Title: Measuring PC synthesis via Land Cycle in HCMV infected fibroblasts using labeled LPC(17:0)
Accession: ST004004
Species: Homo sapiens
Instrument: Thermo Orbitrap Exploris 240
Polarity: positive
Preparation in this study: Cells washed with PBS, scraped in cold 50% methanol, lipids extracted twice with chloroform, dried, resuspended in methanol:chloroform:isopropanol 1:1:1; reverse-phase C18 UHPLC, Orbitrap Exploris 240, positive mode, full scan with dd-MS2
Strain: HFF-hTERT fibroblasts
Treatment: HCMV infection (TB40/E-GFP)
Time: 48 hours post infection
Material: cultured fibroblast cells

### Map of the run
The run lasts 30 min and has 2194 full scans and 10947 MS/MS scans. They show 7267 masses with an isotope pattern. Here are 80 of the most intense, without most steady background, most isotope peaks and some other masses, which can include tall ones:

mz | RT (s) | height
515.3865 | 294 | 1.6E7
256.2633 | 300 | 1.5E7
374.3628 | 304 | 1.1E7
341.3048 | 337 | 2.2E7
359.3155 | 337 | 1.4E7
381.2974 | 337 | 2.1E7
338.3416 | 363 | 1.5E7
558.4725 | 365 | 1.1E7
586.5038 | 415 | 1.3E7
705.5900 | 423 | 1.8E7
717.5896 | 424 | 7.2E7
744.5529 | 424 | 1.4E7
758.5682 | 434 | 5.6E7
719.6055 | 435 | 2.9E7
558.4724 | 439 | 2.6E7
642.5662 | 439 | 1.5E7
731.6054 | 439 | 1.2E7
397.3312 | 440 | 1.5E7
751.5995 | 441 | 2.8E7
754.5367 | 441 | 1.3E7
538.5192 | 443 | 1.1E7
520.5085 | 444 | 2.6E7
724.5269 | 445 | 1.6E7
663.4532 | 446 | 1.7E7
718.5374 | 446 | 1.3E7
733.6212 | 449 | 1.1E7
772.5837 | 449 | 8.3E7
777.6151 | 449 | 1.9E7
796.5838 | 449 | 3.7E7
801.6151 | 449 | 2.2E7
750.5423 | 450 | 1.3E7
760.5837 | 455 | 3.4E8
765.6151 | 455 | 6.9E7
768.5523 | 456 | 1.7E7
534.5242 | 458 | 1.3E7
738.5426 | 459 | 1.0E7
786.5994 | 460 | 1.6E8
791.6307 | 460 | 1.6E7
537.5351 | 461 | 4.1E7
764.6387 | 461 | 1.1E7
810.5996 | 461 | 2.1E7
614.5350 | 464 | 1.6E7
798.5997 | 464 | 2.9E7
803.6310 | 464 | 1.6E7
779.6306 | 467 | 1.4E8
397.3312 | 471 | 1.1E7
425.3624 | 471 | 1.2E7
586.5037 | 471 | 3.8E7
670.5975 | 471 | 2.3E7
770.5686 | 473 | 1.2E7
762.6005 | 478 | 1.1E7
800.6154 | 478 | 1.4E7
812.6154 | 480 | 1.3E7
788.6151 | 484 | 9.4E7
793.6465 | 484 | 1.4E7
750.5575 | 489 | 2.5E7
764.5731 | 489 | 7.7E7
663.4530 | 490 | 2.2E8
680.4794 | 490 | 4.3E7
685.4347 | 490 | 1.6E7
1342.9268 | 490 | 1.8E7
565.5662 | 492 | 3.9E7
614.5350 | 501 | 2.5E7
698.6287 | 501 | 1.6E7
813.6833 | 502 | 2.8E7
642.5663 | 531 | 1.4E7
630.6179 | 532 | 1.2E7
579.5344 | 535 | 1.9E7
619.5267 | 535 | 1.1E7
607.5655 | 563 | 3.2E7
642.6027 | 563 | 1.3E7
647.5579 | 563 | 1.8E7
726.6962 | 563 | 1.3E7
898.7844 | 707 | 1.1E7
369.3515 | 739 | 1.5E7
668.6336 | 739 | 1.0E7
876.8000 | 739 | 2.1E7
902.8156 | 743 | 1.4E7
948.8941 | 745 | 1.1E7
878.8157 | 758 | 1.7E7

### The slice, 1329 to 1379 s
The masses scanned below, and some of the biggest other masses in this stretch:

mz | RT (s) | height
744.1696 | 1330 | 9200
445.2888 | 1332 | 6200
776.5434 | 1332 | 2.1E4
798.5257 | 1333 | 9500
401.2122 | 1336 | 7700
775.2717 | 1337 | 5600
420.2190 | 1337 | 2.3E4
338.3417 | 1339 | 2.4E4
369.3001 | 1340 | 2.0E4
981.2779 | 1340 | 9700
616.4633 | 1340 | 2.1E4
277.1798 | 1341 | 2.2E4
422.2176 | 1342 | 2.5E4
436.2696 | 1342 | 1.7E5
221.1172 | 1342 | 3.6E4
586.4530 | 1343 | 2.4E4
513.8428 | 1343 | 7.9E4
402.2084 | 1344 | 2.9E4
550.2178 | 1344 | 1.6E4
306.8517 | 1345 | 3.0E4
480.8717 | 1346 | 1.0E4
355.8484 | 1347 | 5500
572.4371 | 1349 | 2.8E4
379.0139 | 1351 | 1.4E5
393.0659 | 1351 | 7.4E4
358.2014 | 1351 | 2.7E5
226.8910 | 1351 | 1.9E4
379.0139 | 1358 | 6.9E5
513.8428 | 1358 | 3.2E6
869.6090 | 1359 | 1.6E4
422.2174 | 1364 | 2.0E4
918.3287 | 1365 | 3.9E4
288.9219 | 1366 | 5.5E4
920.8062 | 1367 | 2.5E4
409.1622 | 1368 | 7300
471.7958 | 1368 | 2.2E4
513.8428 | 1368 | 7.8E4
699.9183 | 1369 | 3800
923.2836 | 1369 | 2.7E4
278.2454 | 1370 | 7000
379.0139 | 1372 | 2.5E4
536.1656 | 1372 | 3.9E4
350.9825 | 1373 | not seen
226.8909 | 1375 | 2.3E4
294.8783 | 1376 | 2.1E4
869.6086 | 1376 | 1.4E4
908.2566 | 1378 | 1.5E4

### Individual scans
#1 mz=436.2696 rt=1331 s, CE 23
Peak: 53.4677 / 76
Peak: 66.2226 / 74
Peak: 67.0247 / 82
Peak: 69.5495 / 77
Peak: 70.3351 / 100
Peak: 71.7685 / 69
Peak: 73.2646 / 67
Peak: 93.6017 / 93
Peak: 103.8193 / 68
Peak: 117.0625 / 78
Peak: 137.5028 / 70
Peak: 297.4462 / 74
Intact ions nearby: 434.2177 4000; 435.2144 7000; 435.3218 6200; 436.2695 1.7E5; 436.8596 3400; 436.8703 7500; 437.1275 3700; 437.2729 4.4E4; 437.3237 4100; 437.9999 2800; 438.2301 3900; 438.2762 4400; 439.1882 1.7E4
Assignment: Ion formula probably C24H38NO6+. This ion alone may not settle the call. Some main peaks are unassigned, so the spectrum may be mixed.

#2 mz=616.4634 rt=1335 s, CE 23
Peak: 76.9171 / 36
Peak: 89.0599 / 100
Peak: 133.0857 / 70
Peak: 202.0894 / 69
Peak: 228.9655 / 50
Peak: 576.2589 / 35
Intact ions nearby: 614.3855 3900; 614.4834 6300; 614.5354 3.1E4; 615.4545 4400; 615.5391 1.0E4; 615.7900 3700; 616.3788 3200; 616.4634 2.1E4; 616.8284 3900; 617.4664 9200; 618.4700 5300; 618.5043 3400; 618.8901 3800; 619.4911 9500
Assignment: C30H66NO11+; most likely C30H62O11 as [M+NH4]+. No structure assigned. Some main peaks are unassigned, so the spectrum may be mixed.

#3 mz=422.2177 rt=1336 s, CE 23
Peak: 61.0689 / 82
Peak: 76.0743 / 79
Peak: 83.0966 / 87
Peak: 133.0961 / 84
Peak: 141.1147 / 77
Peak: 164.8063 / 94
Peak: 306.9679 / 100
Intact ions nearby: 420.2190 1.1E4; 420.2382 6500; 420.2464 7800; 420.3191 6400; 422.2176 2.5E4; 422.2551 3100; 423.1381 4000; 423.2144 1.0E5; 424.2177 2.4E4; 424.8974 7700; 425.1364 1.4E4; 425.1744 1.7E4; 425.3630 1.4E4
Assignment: Ion formula probably C22H32NO7+. A better scan would help confirm this. Some main peaks are unassigned, so the spectrum may be mixed.

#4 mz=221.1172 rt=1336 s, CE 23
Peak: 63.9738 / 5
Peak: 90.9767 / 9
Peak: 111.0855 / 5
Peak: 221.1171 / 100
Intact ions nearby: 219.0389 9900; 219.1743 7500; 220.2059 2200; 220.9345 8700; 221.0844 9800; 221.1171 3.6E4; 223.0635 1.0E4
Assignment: Ion formula probably C13H17O3+. May be an in-source fragment.

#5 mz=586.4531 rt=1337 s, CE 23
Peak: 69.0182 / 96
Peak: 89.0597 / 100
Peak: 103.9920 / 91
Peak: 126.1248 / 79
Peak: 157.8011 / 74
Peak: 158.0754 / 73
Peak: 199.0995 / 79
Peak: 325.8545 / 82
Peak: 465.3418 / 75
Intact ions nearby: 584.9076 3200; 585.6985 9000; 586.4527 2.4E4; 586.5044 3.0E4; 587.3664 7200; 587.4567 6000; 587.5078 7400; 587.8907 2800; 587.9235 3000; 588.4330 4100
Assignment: The ion is C29H64NO10+. A better scan would help confirm this. Some main peaks are unassigned, so the spectrum may be mixed. The spectrum may be mixed.

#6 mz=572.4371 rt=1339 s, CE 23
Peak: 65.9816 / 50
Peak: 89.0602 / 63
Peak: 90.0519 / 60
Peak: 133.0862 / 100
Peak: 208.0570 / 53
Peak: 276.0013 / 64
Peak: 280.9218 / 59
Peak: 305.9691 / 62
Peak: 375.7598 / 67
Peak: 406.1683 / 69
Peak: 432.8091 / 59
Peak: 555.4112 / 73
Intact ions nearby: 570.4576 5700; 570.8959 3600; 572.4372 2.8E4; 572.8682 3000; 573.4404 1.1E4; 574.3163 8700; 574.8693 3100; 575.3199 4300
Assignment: Ion formula probably C28H62NO10+. A better scan would help confirm this.

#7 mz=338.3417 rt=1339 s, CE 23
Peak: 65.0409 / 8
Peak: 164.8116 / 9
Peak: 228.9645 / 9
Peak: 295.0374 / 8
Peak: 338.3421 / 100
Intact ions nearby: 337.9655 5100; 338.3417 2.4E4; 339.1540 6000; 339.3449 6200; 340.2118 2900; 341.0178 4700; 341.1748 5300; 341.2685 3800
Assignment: Ion formula probably C22H44NO+. A better scan would help confirm this.

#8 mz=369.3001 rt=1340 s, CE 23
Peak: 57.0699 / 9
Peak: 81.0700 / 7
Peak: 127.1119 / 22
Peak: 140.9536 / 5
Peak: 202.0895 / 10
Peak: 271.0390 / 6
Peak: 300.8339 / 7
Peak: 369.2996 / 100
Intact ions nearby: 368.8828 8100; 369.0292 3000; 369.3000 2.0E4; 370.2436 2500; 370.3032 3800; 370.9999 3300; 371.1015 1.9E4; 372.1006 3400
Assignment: Ion formula probably C22H41O4+. (p = 0.57).
Annotated peaks: m/z 369.2996 C22H41O4+ (precursor); m/z 127.1119 C8H15O+; m/z 81.0700 C6H9+; m/z 57.0699 C4H9+

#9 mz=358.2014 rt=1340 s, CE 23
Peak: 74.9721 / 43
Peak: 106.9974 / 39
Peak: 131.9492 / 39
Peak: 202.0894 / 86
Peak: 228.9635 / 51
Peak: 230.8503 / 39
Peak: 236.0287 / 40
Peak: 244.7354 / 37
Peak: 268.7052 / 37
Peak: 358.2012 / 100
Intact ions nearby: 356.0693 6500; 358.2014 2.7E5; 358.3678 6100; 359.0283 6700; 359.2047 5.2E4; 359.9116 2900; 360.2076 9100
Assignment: The ion is C21H28NO4+. A better scan would help confirm this. Some main peaks are unassigned, so the spectrum may be mixed.

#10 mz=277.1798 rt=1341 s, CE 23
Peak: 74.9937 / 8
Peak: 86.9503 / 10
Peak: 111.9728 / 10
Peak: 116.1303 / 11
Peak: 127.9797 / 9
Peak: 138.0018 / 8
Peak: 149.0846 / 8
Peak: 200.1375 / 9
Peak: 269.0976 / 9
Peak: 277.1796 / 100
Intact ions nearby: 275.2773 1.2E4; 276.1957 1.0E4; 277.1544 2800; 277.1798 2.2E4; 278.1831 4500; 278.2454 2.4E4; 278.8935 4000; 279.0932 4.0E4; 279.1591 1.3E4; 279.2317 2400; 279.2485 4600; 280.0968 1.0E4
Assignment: Ion formula probably C17H25O3+. A better scan would help confirm this.

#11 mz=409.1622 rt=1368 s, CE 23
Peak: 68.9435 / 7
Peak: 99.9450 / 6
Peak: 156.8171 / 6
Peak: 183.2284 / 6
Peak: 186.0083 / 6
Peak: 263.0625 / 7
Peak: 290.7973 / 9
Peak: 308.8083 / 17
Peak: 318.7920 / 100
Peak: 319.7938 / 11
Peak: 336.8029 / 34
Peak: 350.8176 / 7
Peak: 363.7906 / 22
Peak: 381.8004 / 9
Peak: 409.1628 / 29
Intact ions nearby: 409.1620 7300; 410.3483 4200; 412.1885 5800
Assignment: Ion formula probably C22H26NaO6+. This ion alone may not settle the call. Some main peaks are unassigned, so the spectrum may be mixed.

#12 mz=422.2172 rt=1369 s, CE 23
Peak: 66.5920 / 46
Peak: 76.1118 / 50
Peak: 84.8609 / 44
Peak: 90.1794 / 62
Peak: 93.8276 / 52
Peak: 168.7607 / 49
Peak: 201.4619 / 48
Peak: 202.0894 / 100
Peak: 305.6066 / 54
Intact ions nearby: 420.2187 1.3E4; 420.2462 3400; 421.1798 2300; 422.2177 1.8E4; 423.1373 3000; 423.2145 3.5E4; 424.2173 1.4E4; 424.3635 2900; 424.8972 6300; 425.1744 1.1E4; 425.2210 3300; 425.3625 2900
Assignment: Ion formula probably C22H32NO7+. This ion alone may not settle the call. Some main peaks are unassigned, so the spectrum may be mixed.

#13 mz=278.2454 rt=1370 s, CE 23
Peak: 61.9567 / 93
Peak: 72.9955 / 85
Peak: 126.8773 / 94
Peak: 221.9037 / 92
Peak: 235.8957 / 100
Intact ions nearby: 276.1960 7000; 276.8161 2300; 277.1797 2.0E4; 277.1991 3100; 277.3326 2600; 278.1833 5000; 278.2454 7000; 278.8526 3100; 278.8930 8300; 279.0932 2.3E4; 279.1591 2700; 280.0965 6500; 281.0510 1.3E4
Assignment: Ion formula probably C16H33NNaO+. This ion alone may not settle the call. Some main peaks are unassigned, so the spectrum may be mixed. The spectrum may be mixed.

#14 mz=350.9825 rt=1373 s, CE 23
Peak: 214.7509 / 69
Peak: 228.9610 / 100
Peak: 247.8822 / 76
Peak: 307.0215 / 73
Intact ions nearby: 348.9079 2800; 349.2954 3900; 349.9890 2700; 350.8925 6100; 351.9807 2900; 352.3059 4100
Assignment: Reads as inorganic or metal-containing ion. (p = 0.65)

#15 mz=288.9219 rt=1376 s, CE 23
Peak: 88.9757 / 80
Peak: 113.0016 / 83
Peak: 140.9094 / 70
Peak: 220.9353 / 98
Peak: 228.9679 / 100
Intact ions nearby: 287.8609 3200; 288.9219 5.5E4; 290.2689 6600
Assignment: Reads as inorganic or metal-containing ion. (p = 0.65)

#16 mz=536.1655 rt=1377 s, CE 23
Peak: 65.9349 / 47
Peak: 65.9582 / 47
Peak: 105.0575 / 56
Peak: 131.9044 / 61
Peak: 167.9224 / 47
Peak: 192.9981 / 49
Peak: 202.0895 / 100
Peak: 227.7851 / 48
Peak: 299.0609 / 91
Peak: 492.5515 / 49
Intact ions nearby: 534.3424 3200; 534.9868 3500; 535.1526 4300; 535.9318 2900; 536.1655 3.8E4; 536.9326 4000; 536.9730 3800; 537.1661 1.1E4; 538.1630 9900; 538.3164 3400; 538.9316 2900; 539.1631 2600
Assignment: Reads as siloxane background ion. A better scan would help confirm this. (p = 0.93)

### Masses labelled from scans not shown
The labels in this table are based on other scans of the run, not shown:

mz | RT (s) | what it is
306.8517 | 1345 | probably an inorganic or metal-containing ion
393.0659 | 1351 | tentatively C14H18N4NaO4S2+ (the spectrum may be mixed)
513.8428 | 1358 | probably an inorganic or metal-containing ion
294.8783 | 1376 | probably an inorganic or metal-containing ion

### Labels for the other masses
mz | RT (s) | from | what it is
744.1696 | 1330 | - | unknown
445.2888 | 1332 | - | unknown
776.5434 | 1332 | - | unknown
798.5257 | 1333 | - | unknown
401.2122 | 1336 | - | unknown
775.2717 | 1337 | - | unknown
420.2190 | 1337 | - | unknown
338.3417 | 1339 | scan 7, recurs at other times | tentatively C22H44NO+ (perhaps background, or a peak's tail)
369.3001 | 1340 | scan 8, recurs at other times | tentatively C22H41O4+ (perhaps background, or a peak's tail)
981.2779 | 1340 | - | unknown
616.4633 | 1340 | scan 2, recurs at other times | probably C30H62O11 [M+NH4]+ (the spectrum may be mixed) (perhaps background, or a peak's tail)
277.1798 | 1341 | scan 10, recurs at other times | tentatively C17H25O3+ (perhaps background, or a peak's tail)
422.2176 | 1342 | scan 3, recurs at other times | tentatively C22H32NO7+ (the spectrum may be mixed) (perhaps background, or a peak's tail)
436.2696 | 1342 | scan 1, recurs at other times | tentatively C24H38NO6+ (the spectrum may be mixed) (perhaps background, or a peak's tail)
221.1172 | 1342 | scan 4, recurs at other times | tentatively C13H17O3+ (perhaps background, or a peak's tail)
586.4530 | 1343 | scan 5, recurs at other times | probably C29H64NO10+ (the spectrum may be mixed) (perhaps background, or a peak's tail)
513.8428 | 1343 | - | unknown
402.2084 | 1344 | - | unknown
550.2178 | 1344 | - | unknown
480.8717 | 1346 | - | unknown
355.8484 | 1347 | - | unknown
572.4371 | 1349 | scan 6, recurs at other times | tentatively C28H62NO10+ (perhaps background, or a peak's tail)
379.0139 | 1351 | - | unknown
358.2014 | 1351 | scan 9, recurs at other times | probably C21H28NO4+ (the spectrum may be mixed) (perhaps background, or a peak's tail)
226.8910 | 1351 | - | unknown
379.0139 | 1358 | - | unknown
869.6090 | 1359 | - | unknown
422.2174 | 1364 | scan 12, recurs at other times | tentatively C22H32NO7+ (the spectrum may be mixed) (perhaps background, or a peak's tail)
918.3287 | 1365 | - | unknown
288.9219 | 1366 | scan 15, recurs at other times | probably an inorganic or metal-containing ion (perhaps background, or a peak's tail)
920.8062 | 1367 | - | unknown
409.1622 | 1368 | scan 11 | tentatively C22H26NaO6+ (the spectrum may be mixed)
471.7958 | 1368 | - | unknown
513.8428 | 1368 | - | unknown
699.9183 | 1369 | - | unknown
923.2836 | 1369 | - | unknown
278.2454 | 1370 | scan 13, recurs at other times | tentatively C16H33NNaO+ (the spectrum may be mixed) (perhaps background, or a peak's tail)
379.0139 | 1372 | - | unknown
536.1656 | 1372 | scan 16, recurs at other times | probably a siloxane background ion (perhaps background, or a peak's tail)
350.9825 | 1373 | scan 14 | probably an inorganic or metal-containing ion (not in the survey scan, so doubtful)
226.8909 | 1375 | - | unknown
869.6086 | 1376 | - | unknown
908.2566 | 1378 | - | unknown